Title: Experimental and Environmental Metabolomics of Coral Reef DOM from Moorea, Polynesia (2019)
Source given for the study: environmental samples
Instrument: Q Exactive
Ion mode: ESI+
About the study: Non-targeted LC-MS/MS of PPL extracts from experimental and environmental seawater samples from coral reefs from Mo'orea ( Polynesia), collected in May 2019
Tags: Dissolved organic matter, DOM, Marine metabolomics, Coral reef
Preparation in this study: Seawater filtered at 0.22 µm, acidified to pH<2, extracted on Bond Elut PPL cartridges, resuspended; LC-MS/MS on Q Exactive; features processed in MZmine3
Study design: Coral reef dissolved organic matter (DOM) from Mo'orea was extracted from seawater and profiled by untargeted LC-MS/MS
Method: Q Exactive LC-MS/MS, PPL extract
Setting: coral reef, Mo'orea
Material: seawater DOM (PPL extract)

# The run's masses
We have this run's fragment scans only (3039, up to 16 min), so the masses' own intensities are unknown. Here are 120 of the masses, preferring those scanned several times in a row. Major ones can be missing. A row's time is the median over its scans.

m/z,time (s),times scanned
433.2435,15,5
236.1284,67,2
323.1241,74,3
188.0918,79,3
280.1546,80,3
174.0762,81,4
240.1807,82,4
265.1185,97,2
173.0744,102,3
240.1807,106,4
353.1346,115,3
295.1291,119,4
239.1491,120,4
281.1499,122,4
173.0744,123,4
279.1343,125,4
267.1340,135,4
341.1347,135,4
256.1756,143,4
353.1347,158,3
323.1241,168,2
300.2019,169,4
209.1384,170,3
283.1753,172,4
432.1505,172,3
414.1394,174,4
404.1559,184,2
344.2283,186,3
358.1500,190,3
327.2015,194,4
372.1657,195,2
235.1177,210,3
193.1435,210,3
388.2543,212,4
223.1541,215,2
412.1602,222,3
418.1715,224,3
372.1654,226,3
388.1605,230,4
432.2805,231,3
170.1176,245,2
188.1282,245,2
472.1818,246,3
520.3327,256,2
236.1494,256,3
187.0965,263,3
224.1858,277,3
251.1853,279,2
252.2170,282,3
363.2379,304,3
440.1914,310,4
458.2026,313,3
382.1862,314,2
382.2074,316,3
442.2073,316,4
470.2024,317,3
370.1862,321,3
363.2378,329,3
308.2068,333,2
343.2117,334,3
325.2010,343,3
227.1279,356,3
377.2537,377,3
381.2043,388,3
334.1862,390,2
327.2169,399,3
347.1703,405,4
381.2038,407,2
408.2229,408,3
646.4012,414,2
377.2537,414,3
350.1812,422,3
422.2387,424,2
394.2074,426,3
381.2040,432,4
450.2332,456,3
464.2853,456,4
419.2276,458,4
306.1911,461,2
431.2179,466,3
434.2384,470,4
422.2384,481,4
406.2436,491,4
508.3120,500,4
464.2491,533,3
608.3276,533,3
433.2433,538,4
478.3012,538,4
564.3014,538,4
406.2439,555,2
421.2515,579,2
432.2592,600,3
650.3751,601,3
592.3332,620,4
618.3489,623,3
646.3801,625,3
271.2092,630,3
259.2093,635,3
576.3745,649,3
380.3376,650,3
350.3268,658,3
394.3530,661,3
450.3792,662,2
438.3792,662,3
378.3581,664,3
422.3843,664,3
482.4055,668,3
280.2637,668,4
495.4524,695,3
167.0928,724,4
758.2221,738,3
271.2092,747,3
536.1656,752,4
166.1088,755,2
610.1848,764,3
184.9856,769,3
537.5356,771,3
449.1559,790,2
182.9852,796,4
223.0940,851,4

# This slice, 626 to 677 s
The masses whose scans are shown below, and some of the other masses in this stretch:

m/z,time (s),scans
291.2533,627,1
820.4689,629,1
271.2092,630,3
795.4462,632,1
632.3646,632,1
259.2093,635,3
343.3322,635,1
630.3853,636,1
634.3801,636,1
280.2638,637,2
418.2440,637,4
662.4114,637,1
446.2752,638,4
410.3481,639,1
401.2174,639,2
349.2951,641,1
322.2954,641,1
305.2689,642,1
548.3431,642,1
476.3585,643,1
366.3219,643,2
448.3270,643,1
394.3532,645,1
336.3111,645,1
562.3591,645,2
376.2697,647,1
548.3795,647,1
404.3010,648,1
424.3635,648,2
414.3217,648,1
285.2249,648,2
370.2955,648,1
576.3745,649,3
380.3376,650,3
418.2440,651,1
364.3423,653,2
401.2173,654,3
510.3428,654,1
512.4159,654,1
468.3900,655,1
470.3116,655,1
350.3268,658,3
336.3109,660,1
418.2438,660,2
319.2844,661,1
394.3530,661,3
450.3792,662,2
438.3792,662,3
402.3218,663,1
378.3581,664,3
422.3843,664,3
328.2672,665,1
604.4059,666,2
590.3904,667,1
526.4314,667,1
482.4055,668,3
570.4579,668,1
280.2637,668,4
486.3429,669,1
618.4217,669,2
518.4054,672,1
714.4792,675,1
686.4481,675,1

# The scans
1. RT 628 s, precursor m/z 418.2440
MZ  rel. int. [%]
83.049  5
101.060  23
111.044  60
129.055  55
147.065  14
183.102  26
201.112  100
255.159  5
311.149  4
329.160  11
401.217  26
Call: Level 3: C20H32O8 | [M+NH4]+ | (AA-BD)2 cylic or isomer | O=C1CCCCC(=O)OCCCCOC(=O)CCCCC(=O)OCCCCO1.
Peak assignments:
83.049 = C5H7O+
101.060 = C5H9O2+
111.044 = C6H7O2+
183.102 = C10H15O3+
201.112 = C10H17O4+
255.159 = C14H23O4+ (loss of C6H13NO4)
401.217 = C20H33O8+ (loss of NH3)

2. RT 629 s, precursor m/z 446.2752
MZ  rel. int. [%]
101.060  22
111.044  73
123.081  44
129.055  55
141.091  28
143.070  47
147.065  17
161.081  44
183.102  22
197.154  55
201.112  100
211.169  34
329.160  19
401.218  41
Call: Ion formula C22H40NO8+; adduct and structure open. Estimated probability 0.97.
Peak assignments:
101.060 = C5H9O2+
111.044 = C6H7O2+
123.081 = C8H11O+
141.091 = C8H13O2+
143.070 = C7H11O3+
161.081 = C7H13O4+
183.102 = C10H15O3+
197.154 = C12H21O2+
201.112 = C10H17O4+
211.169 = C13H23O2+
329.160 = C16H25O7+ (loss of C6H15NO)
401.218 = C20H33O8+ (loss of C2H7N)

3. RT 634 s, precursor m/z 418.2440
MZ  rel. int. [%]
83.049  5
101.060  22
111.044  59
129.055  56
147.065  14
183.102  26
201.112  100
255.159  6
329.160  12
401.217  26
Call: Formula C20H32O8, ion [M+NH4]+. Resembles (AA-BD)2 cylic (O=C1CCCCC(=O)OCCCCOC(=O)CCCCC(=O)OCCCCO1) but not peak for peak; possibly an isomer.
Peak assignments:
83.049 = C5H7O+
101.060 = C5H9O2+
111.044 = C6H7O2+
183.102 = C10H15O3+
201.112 = C10H17O4+
255.159 = C14H23O4+ (loss of C6H13NO4)
401.217 = C20H33O8+ (loss of NH3)

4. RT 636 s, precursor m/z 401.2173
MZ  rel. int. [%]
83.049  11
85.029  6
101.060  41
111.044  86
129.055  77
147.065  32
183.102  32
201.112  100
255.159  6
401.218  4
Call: Ion formula C20H33O8+; adduct and structure open. Estimated probability 1.00. Class: Carboxylic acids and derivatives.
Peak assignments:
83.049 = C5H7O+
85.029 = C4H5O2+
101.060 = C5H9O2+
111.044 = C6H7O2+
183.102 = C10H15O3+
201.112 = C10H17O4+
255.159 = C14H23O4+ (loss of C6H10O4)
401.218 = C20H33O8+ (precursor)

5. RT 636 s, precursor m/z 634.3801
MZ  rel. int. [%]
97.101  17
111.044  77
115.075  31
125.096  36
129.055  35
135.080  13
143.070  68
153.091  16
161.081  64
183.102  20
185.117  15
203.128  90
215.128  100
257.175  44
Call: C31H56NO12+; most likely C31H52O12 as [M+NH4]+. No structure assigned. Estimated probability 1.00.
Peak assignments:
97.101 = C7H13+
111.044 = C6H7O2+
115.075 = C6H11O2+
125.096 = C8H13O+
135.080 = C9H11O+
143.070 = C7H11O3+
153.091 = C9H13O2+
161.081 = C7H13O4+
183.102 = C10H15O3+
185.117 = C10H17O3+
203.128 = C10H19O4+
215.128 = C11H19O4+
257.175 = C14H25O4+

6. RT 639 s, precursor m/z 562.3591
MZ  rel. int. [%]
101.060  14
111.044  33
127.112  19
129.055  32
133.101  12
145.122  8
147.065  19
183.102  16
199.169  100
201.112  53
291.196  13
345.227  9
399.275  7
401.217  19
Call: C28H52NO10+; most likely C28H48O10 as [M+NH4]+. No structure assigned. Estimated probability 0.99. Class: Carboxylic acids and derivatives.
Peak assignments:
101.060 = C5H9O2+
111.044 = C6H7O2+
127.112 = C8H15O+
133.101 = C10H13+
145.122 = C8H17O2+
183.102 = C10H15O3+
199.169 = C12H23O2+
201.112 = C10H17O4+
291.196 = C18H27O3+
345.227 = C18H33O6+
399.275 = C22H39O6+ (loss of C6H13NO4)
401.217 = C20H33O8+ (loss of C8H19NO2)

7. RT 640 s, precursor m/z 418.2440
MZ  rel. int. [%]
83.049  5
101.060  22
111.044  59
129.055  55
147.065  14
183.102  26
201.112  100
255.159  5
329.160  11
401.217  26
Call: Level 3: C20H32O8 | [M+NH4]+ | (AA-BD)2 cylic or isomer | O=C1CCCCC(=O)OCCCCOC(=O)CCCCC(=O)OCCCCO1.
Peak assignments:
83.049 = C5H7O+
101.060 = C5H9O2+
111.044 = C6H7O2+
183.102 = C10H15O3+
201.112 = C10H17O4+
255.159 = C14H23O4+ (loss of C6H13NO4)
401.217 = C20H33O8+ (loss of NH3)

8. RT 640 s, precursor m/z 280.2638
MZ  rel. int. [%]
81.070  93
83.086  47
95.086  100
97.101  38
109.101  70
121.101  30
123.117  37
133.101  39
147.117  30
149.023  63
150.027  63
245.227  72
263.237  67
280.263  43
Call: Ion formula C18H34NO+; adduct and structure open. Estimated probability 0.99.
Peak assignments:
81.070 = C6H9+ (loss of C12H25NO)
83.086 = C6H11+ (loss of C12H23NO)
95.086 = C7H11+ (loss of C11H23NO)
97.101 = C7H13+ (loss of C11H21NO)
109.101 = C8H13+ (loss of C10H21NO)
121.101 = C9H13+ (loss of C9H21NO)
123.117 = C9H15+ (loss of C9H19NO)
133.101 = C10H13+
147.117 = C11H15+
245.227 = C18H29+ (loss of H2O + NH3)
263.237 = C18H31O+ (loss of NH3)
280.263 = C18H34NO+ (precursor)

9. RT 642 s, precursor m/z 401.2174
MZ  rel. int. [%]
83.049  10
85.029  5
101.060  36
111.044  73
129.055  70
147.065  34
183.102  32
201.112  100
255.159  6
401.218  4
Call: Ion formula C20H33O8+; adduct and structure open. Estimated probability 1.00. Class: Carboxylic acids and derivatives.
Peak assignments:
83.049 = C5H7O+
85.029 = C4H5O2+
101.060 = C5H9O2+
111.044 = C6H7O2+
183.102 = C10H15O3+
201.112 = C10H17O4+
255.159 = C14H23O4+ (loss of C6H10O4)
401.218 = C20H33O8+ (precursor)

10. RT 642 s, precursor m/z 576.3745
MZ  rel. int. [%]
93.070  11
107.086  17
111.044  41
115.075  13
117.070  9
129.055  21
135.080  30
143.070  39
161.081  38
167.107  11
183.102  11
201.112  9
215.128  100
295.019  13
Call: C29H54NO10+; most likely C29H50O10 as [M+NH4]+. No structure assigned. Estimated probability 0.98.
Peak assignments:
93.070 = C7H9+
107.086 = C8H11+
111.044 = C6H7O2+
115.075 = C6H11O2+
117.070 = C9H9+
135.080 = C9H11O+
143.070 = C7H11O3+
161.081 = C7H13O4+
167.107 = C10H15O2+
183.102 = C10H15O3+
201.112 = C10H17O4+
215.128 = C11H19O4+

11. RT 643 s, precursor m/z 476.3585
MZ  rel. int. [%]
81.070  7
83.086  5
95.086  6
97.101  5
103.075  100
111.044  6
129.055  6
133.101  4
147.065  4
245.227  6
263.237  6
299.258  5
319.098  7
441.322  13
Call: C25H50NO7+; most likely C25H46O7 as [M+NH4]+. No structure assigned. Estimated probability 0.92.
Peak assignments:
81.070 = C6H9+
83.086 = C6H11+
95.086 = C7H11+
97.101 = C7H13+
103.075 = C5H11O2+
111.044 = C6H7O2+
133.101 = C10H13+
245.227 = C18H29+
299.258 = C18H35O3+ (loss of C7H15NO4)
441.322 = C25H45O6+ (loss of H2O + NH3)

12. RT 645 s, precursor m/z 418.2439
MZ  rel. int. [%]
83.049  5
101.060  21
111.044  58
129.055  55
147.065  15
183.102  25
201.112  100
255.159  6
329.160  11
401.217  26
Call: [M+NH4]+ of C20H32O8. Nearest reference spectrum (AA-BD)2 cylic, C1CCOC(=O)CCCCC(=O)OCCCCOC(=O)CCCCC(=O)OC1; the fit is partial, so an isomer is as likely.
Peak assignments:
83.049 = C5H7O+
101.060 = C5H9O2+
111.044 = C6H7O2+
183.102 = C10H15O3+
201.112 = C10H17O4+
255.159 = C14H23O4+ (loss of C6H13NO4)
401.217 = C20H33O8+ (loss of NH3)

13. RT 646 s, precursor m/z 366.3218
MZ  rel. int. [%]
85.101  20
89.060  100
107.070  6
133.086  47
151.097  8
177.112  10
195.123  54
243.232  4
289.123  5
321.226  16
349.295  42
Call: C19H44NO5+; most likely C19H40O5 as [M+NH4]+. No structure assigned. Estimated probability 0.98. Class: Organooxygen compounds.
Possible structures for C19H40O5 [M+NH4]+ (probability):
2-[2-[2-(2-undecoxyethoxy)ethoxy]ethoxy]ethanol, CCCCCCCCCCCOCCOCCOCCOCCO, p=0.49
other, p=0.51
Peak assignments:
85.101 = C6H13+
107.070 = C4H11O3+
151.097 = C6H15O4+
195.123 = C8H19O5+ (loss of C11H25N)
349.295 = C19H41O5+ (loss of NH3)

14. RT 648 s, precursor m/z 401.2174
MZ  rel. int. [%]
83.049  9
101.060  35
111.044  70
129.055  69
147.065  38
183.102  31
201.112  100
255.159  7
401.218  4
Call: Ion formula C20H33O8+; adduct and structure open. Estimated probability 1.00. Class: Carboxylic acids and derivatives.
Peak assignments:
83.049 = C5H7O+
101.060 = C5H9O2+
111.044 = C6H7O2+
183.102 = C10H15O3+
201.112 = C10H17O4+
255.159 = C14H23O4+ (loss of C6H10O4)
401.218 = C20H33O8+ (precursor)

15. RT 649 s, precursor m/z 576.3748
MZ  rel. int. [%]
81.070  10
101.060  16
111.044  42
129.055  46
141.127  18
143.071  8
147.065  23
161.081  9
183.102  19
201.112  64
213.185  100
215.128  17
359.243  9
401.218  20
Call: C29H54NO10+; most likely C29H50O10 as [M+NH4]+. No structure assigned. Estimated probability 1.00. Class: Carboxylic acids and derivatives.
Peak assignments:
81.070 = C6H9+
101.060 = C5H9O2+
111.044 = C6H7O2+
141.127 = C9H17O+
143.071 = C7H11O3+
161.081 = C7H13O4+
183.102 = C10H15O3+
201.112 = C10H17O4+
213.185 = C13H25O2+
215.128 = C11H19O4+
359.243 = C19H35O6+
401.218 = C20H33O8+ (loss of C9H21NO2)

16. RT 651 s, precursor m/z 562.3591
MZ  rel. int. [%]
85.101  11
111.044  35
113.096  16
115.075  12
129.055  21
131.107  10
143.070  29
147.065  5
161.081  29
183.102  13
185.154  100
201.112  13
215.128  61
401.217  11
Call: C28H52NO10+; most likely C28H48O10 as [M+NH4]+. No structure assigned. Estimated probability 1.00.
Peak assignments:
85.101 = C6H13+
111.044 = C6H7O2+
113.096 = C7H13O+
115.075 = C6H11O2+
131.107 = C7H15O2+
143.070 = C7H11O3+
161.081 = C7H13O4+
183.102 = C10H15O3+
185.154 = C11H21O2+
201.112 = C10H17O4+
215.128 = C11H19O4+
401.217 = C20H33O8+ (loss of C8H19NO2)

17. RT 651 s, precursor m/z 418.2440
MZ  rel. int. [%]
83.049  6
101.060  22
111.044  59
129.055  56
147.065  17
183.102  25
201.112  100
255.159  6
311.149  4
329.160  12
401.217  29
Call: Formula C20H32O8, ion [M+NH4]+. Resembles (AA-BD)2 cylic (O=C1CCCCC(=O)OCCCCOC(=O)CCCCC(=O)OCCCCO1) but not peak for peak; possibly an isomer.
Peak assignments:
83.049 = C5H7O+
101.060 = C5H9O2+
111.044 = C6H7O2+
183.102 = C10H15O3+
201.112 = C10H17O4+
255.159 = C14H23O4+ (loss of C6H13NO4)
401.217 = C20H33O8+ (loss of NH3)

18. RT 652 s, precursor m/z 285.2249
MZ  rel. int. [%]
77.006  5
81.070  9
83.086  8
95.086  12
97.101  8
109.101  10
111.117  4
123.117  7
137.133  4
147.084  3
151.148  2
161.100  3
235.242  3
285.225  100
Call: C17H33OS+; most likely C17H32OS as [M+H]+. No structure assigned. Estimated probability 0.91.
Peak assignments:
77.006 = C2H5OS+
81.070 = C6H9+
83.086 = C6H11+
95.086 = C7H11+ (loss of C10H22OS)
97.101 = C7H13+ (loss of C10H20OS)
109.101 = C8H13+ (loss of C9H20OS)
111.117 = C8H15+ (loss of C9H18OS)
123.117 = C9H15+ (loss of C8H18OS)
137.133 = C10H17+ (loss of C7H16OS)
151.148 = C11H19+ (loss of C6H14OS)
161.100 = C8H17OS+ (loss of C9H16)
235.242 = C17H31+ (loss of H2OS)
285.225 = C17H33OS+ (precursor)

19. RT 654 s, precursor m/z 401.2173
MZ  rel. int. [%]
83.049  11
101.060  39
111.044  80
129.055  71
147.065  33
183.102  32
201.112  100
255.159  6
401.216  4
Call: Ion formula C20H33O8+; adduct and structure open. Estimated probability 1.00. Class: Carboxylic acids and derivatives.
Peak assignments:
83.049 = C5H7O+
101.060 = C5H9O2+
111.044 = C6H7O2+
183.102 = C10H15O3+
201.112 = C10H17O4+
255.159 = C14H23O4+ (loss of C6H10O4)
401.216 = C20H33O8+ (precursor)

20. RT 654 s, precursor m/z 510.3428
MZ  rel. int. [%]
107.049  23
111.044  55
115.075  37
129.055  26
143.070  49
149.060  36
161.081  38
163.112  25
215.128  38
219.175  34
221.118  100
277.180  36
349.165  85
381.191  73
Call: C28H48NO7+; most likely C28H44O7 as [M+NH4]+. No structure assigned. Estimated probability 0.95.
Peak assignments:
107.049 = C7H7O+
111.044 = C6H7O2+
115.075 = C6H11O2+
143.070 = C7H11O3+
149.060 = C9H9O2+
161.081 = C7H13O4+
163.112 = C11H15O+
215.128 = C11H19O4+
219.175 = C15H23O+
221.118 = C13H17O3+
277.180 = C17H25O3+
381.191 = C20H29O7+ (loss of C8H19N)

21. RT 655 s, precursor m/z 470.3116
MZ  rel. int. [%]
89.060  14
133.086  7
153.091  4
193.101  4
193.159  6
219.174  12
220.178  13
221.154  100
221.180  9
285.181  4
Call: Ion formula probably C25H44NO7+. Estimated probability 0.57.
Peak assignments:
153.091 = C9H13O2+
193.101 = C15H13+
193.159 = C13H21O+
219.174 = C15H23O+
221.154 = C14H21O2+

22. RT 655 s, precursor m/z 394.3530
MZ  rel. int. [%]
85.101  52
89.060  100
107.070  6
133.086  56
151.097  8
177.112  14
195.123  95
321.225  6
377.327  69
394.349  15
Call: C21H48NO5+; most likely C21H44O5 as [M+NH4]+. No structure assigned. Estimated probability 0.99. Class: Organooxygen compounds.
Possible structures for C21H44O5 [M+NH4]+ (probability):
2-[2-[2-(2-tridecoxyethoxy)ethoxy]ethoxy]ethanol, CCCCCCCCCCCCCOCCOCCOCCOCCO, p=0.39
2-[2-[2-[2-(11-methyldodecoxy)ethoxy]ethoxy]ethoxy]ethanol, CC(C)CCCCCCCCCCOCCOCCOCCOCCO, p=0.11
CCCCCCCCCC(C)CCOCCOCCOCCOCCO (in silico), p=0.03
other, p=0.47
Peak assignments:
85.101 = C6H13+
107.070 = C4H11O3+
151.097 = C6H15O4+
195.123 = C8H19O5+ (loss of C13H29N)
377.327 = C21H45O5+ (loss of NH3)
394.349 = C21H48NO5+ (precursor)

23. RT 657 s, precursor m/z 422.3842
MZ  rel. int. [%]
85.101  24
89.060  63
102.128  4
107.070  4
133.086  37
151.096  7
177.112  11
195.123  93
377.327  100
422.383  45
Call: C23H52NO5+; most likely C23H48O5 as [M+NH4]+. No structure assigned. Estimated probability 0.98. Class: Organooxygen compounds.
Possible structures for C23H48O5 [M+NH4]+ (probability):
2-[2-[2-(2-pentadecoxyethoxy)ethoxy]ethoxy]ethanol, CCCCCCCCCCCCCCCOCCOCCOCCOCCO, p=0.45
CCCCCCCCCCCC(C)CCOCCOCCOCCOCCO (in silico), p=0.03
other, p=0.52
Peak assignments:
85.101 = C6H13+
107.070 = C4H11O3+
151.096 = C6H15O4+
195.123 = C8H19O5+
377.327 = C21H45O5+ (loss of C2H7N)
422.383 = C23H52NO5+ (precursor)

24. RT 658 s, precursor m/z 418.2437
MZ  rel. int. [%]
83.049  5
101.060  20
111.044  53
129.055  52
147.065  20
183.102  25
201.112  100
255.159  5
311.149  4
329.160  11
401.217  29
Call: Tentative: (AA-BD)2 cylic (C20H32O8, [M+NH4]+), O=C1CCCCC(=O)OCCCCOC(=O)CCCCC(=O)OCCCCO1, or a close isomer.
Peak assignments:
83.049 = C5H7O+
101.060 = C5H9O2+
111.044 = C6H7O2+
183.102 = C10H15O3+
201.112 = C10H17O4+
255.159 = C14H23O4+ (loss of C6H13NO4)
401.217 = C20H33O8+ (loss of NH3)

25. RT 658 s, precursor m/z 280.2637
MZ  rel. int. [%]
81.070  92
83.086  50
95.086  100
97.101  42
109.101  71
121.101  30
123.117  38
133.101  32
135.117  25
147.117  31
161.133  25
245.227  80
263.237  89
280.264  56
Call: Ion formula C18H34NO+; adduct and structure open. Estimated probability 0.99. Class: Fatty Acyls.
Peak assignments:
81.070 = C6H9+ (loss of C12H25NO)
83.086 = C6H11+ (loss of C12H23NO)
95.086 = C7H11+ (loss of C11H23NO)
97.101 = C7H13+ (loss of C11H21NO)
109.101 = C8H13+ (loss of C10H21NO)
121.101 = C9H13+ (loss of C9H21NO)
123.117 = C9H15+ (loss of C9H19NO)
133.101 = C10H13+
135.117 = C10H15+ (loss of C8H19NO)
147.117 = C11H15+
245.227 = C18H29+ (loss of H2O + NH3)
263.237 = C18H31O+ (loss of NH3)
280.264 = C18H34NO+ (precursor)

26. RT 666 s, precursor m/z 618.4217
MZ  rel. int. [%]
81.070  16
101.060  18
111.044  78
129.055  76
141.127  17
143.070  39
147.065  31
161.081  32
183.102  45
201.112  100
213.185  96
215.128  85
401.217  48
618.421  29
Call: C32H60NO10+; most likely C32H56O10 as [M+NH4]+. No structure assigned. Estimated probability 0.85.
Peak assignments:
81.070 = C6H9+
101.060 = C5H9O2+
111.044 = C6H7O2+
141.127 = C9H17O+
143.070 = C7H11O3+
161.081 = C7H13O4+
183.102 = C10H15O3+
201.112 = C10H17O4+
213.185 = C13H25O2+
215.128 = C11H19O4+
401.217 = C20H33O8+
618.421 = C32H60NO10+ (precursor)

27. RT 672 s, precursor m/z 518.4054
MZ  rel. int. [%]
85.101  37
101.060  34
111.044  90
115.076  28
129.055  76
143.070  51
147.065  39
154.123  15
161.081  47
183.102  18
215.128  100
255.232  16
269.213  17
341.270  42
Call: C28H56NO7+; most likely C28H52O7 as [M+NH4]+. No structure assigned. Estimated probability 0.96. Class: Fatty Acyls.
Peak assignments:
85.101 = C6H13+
101.060 = C5H9O2+
111.044 = C6H7O2+
115.076 = C6H11O2+
143.070 = C7H11O3+
154.123 = C9H16NO+
161.081 = C7H13O4+
183.102 = C10H15O3+
215.128 = C11H19O4+
255.232 = C16H31O2+
269.213 = C19H27N+•
341.270 = C20H37O4+ (loss of C8H19NO3)

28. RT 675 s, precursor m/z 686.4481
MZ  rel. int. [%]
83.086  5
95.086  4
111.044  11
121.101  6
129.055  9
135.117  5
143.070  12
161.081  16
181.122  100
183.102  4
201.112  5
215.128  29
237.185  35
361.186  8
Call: C36H64NO11+; most likely C36H60O11 as [M+NH4]+. No structure assigned. Estimated probability 0.92.
Peak assignments:
83.086 = C6H11+
95.086 = C7H11+
111.044 = C6H7O2+
121.101 = C9H13+
135.117 = C10H15+
143.070 = C7H11O3+
161.081 = C7H13O4+
181.122 = C11H17O2+
183.102 = C10H15O3+
201.112 = C10H17O4+
215.128 = C11H19O4+
237.185 = C15H25O2+
361.186 = C17H29O8+

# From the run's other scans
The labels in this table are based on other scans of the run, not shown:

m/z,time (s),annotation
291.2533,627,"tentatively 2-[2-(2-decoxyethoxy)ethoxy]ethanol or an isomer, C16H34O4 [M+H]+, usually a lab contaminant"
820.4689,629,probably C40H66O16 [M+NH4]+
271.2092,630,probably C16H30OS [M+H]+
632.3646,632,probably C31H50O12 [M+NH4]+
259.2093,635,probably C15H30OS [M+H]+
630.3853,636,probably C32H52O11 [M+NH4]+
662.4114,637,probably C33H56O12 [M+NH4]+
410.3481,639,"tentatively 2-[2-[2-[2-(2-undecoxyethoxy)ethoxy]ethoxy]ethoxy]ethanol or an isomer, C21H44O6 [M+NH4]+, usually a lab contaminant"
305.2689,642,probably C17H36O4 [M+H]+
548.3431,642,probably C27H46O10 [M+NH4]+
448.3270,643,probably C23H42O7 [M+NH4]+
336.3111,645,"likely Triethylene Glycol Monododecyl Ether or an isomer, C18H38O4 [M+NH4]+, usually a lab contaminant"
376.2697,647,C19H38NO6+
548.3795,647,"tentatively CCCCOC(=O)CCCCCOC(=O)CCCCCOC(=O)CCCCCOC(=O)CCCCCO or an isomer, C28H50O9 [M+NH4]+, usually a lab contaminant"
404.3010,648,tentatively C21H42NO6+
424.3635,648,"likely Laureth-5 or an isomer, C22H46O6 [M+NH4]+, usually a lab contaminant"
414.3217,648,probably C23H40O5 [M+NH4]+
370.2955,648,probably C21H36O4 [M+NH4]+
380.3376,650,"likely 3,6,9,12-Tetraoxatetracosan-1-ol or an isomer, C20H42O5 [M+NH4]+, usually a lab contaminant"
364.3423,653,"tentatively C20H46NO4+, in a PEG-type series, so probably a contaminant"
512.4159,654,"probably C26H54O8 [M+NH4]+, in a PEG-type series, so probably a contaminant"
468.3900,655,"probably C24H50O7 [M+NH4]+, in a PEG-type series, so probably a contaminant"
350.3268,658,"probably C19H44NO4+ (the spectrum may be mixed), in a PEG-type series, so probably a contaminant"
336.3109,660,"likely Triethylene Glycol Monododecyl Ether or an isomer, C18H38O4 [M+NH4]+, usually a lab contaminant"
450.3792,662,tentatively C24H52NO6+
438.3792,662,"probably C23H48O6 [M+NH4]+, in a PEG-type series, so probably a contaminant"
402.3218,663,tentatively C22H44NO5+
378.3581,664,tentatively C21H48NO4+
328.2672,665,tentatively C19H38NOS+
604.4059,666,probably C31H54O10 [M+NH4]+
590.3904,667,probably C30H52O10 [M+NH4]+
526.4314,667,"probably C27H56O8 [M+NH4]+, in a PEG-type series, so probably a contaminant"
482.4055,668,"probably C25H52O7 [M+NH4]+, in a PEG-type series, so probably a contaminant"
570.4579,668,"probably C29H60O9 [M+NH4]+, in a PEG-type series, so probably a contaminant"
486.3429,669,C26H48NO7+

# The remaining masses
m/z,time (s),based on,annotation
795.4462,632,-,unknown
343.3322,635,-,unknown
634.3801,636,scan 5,probably C31H52O12 [M+NH4]+
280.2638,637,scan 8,C18H34NO+
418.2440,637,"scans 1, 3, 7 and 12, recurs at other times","tentatively (AA-BD)2 cylic or an isomer, C20H32O8 [M+NH4]+, usually a lab contaminant (perhaps background, or a peak's tail)"
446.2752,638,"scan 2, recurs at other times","C22H40NO8+ (perhaps background, or a peak's tail)"
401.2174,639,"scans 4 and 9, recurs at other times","C20H33O8+ (perhaps background, or a peak's tail)"
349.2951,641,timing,probably [M+H]+ of the molecule that gives 366.3219 (C19H40O5)
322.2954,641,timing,probably [M+NH4]+ of the molecule that gives 305.2689 (C17H36O4)
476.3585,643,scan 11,probably C25H46O7 [M+NH4]+
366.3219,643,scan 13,probably C19H40O5 [M+NH4]+
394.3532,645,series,"likely an ethoxylated polymer, in a series 44.026 Da apart in neutral mass"
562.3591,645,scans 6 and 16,probably C28H48O10 [M+NH4]+
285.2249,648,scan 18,probably C17H32OS [M+H]+
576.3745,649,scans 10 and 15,probably C29H50O10 [M+NH4]+
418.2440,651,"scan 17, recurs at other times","tentatively (AA-BD)2 cylic or an isomer, C20H32O8 [M+NH4]+, usually a lab contaminant (perhaps background, or a peak's tail)"
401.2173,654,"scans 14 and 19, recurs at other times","C20H33O8+ (perhaps background, or a peak's tail)"
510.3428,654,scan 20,probably C28H44O7 [M+NH4]+
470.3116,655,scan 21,tentatively C25H44NO7+
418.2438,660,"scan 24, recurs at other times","tentatively (AA-BD)2 cylic or an isomer, C20H32O8 [M+NH4]+, usually a lab contaminant (perhaps background, or a peak's tail)"
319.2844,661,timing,"probably [M+H]+ of the molecule that gives 336.3109 (likely Triethylene Glycol Monododecyl Ether or an isomer), usually a lab contaminant"
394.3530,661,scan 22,"probably C21H44O5 [M+NH4]+, in a PEG-type series, so probably a contaminant"
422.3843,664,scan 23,probably C23H48O5 [M+NH4]+
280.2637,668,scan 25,C18H34NO+
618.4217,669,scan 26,probably C32H56O10 [M+NH4]+
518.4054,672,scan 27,probably C28H52O7 [M+NH4]+
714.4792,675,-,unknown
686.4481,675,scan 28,probably C36H60O11 [M+NH4]+

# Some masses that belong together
- At 642 s, 2 masses probably come from one molecule, C17H36O4: 305.2689 [M+H]+ and 322.2954 [M+NH4]+.
- At 643 s, 2 masses probably come from one molecule, C19H40O5: 366.3219 [M+NH4]+ and 349.2951 [M+H]+.
- At 660 s, 2 masses probably come from one molecule, likely Triethylene Glycol Monododecyl Ether or an isomer (C18H38O4), usually a lab contaminant: 336.3109 [M+NH4]+ and 319.2844 [M+H]+.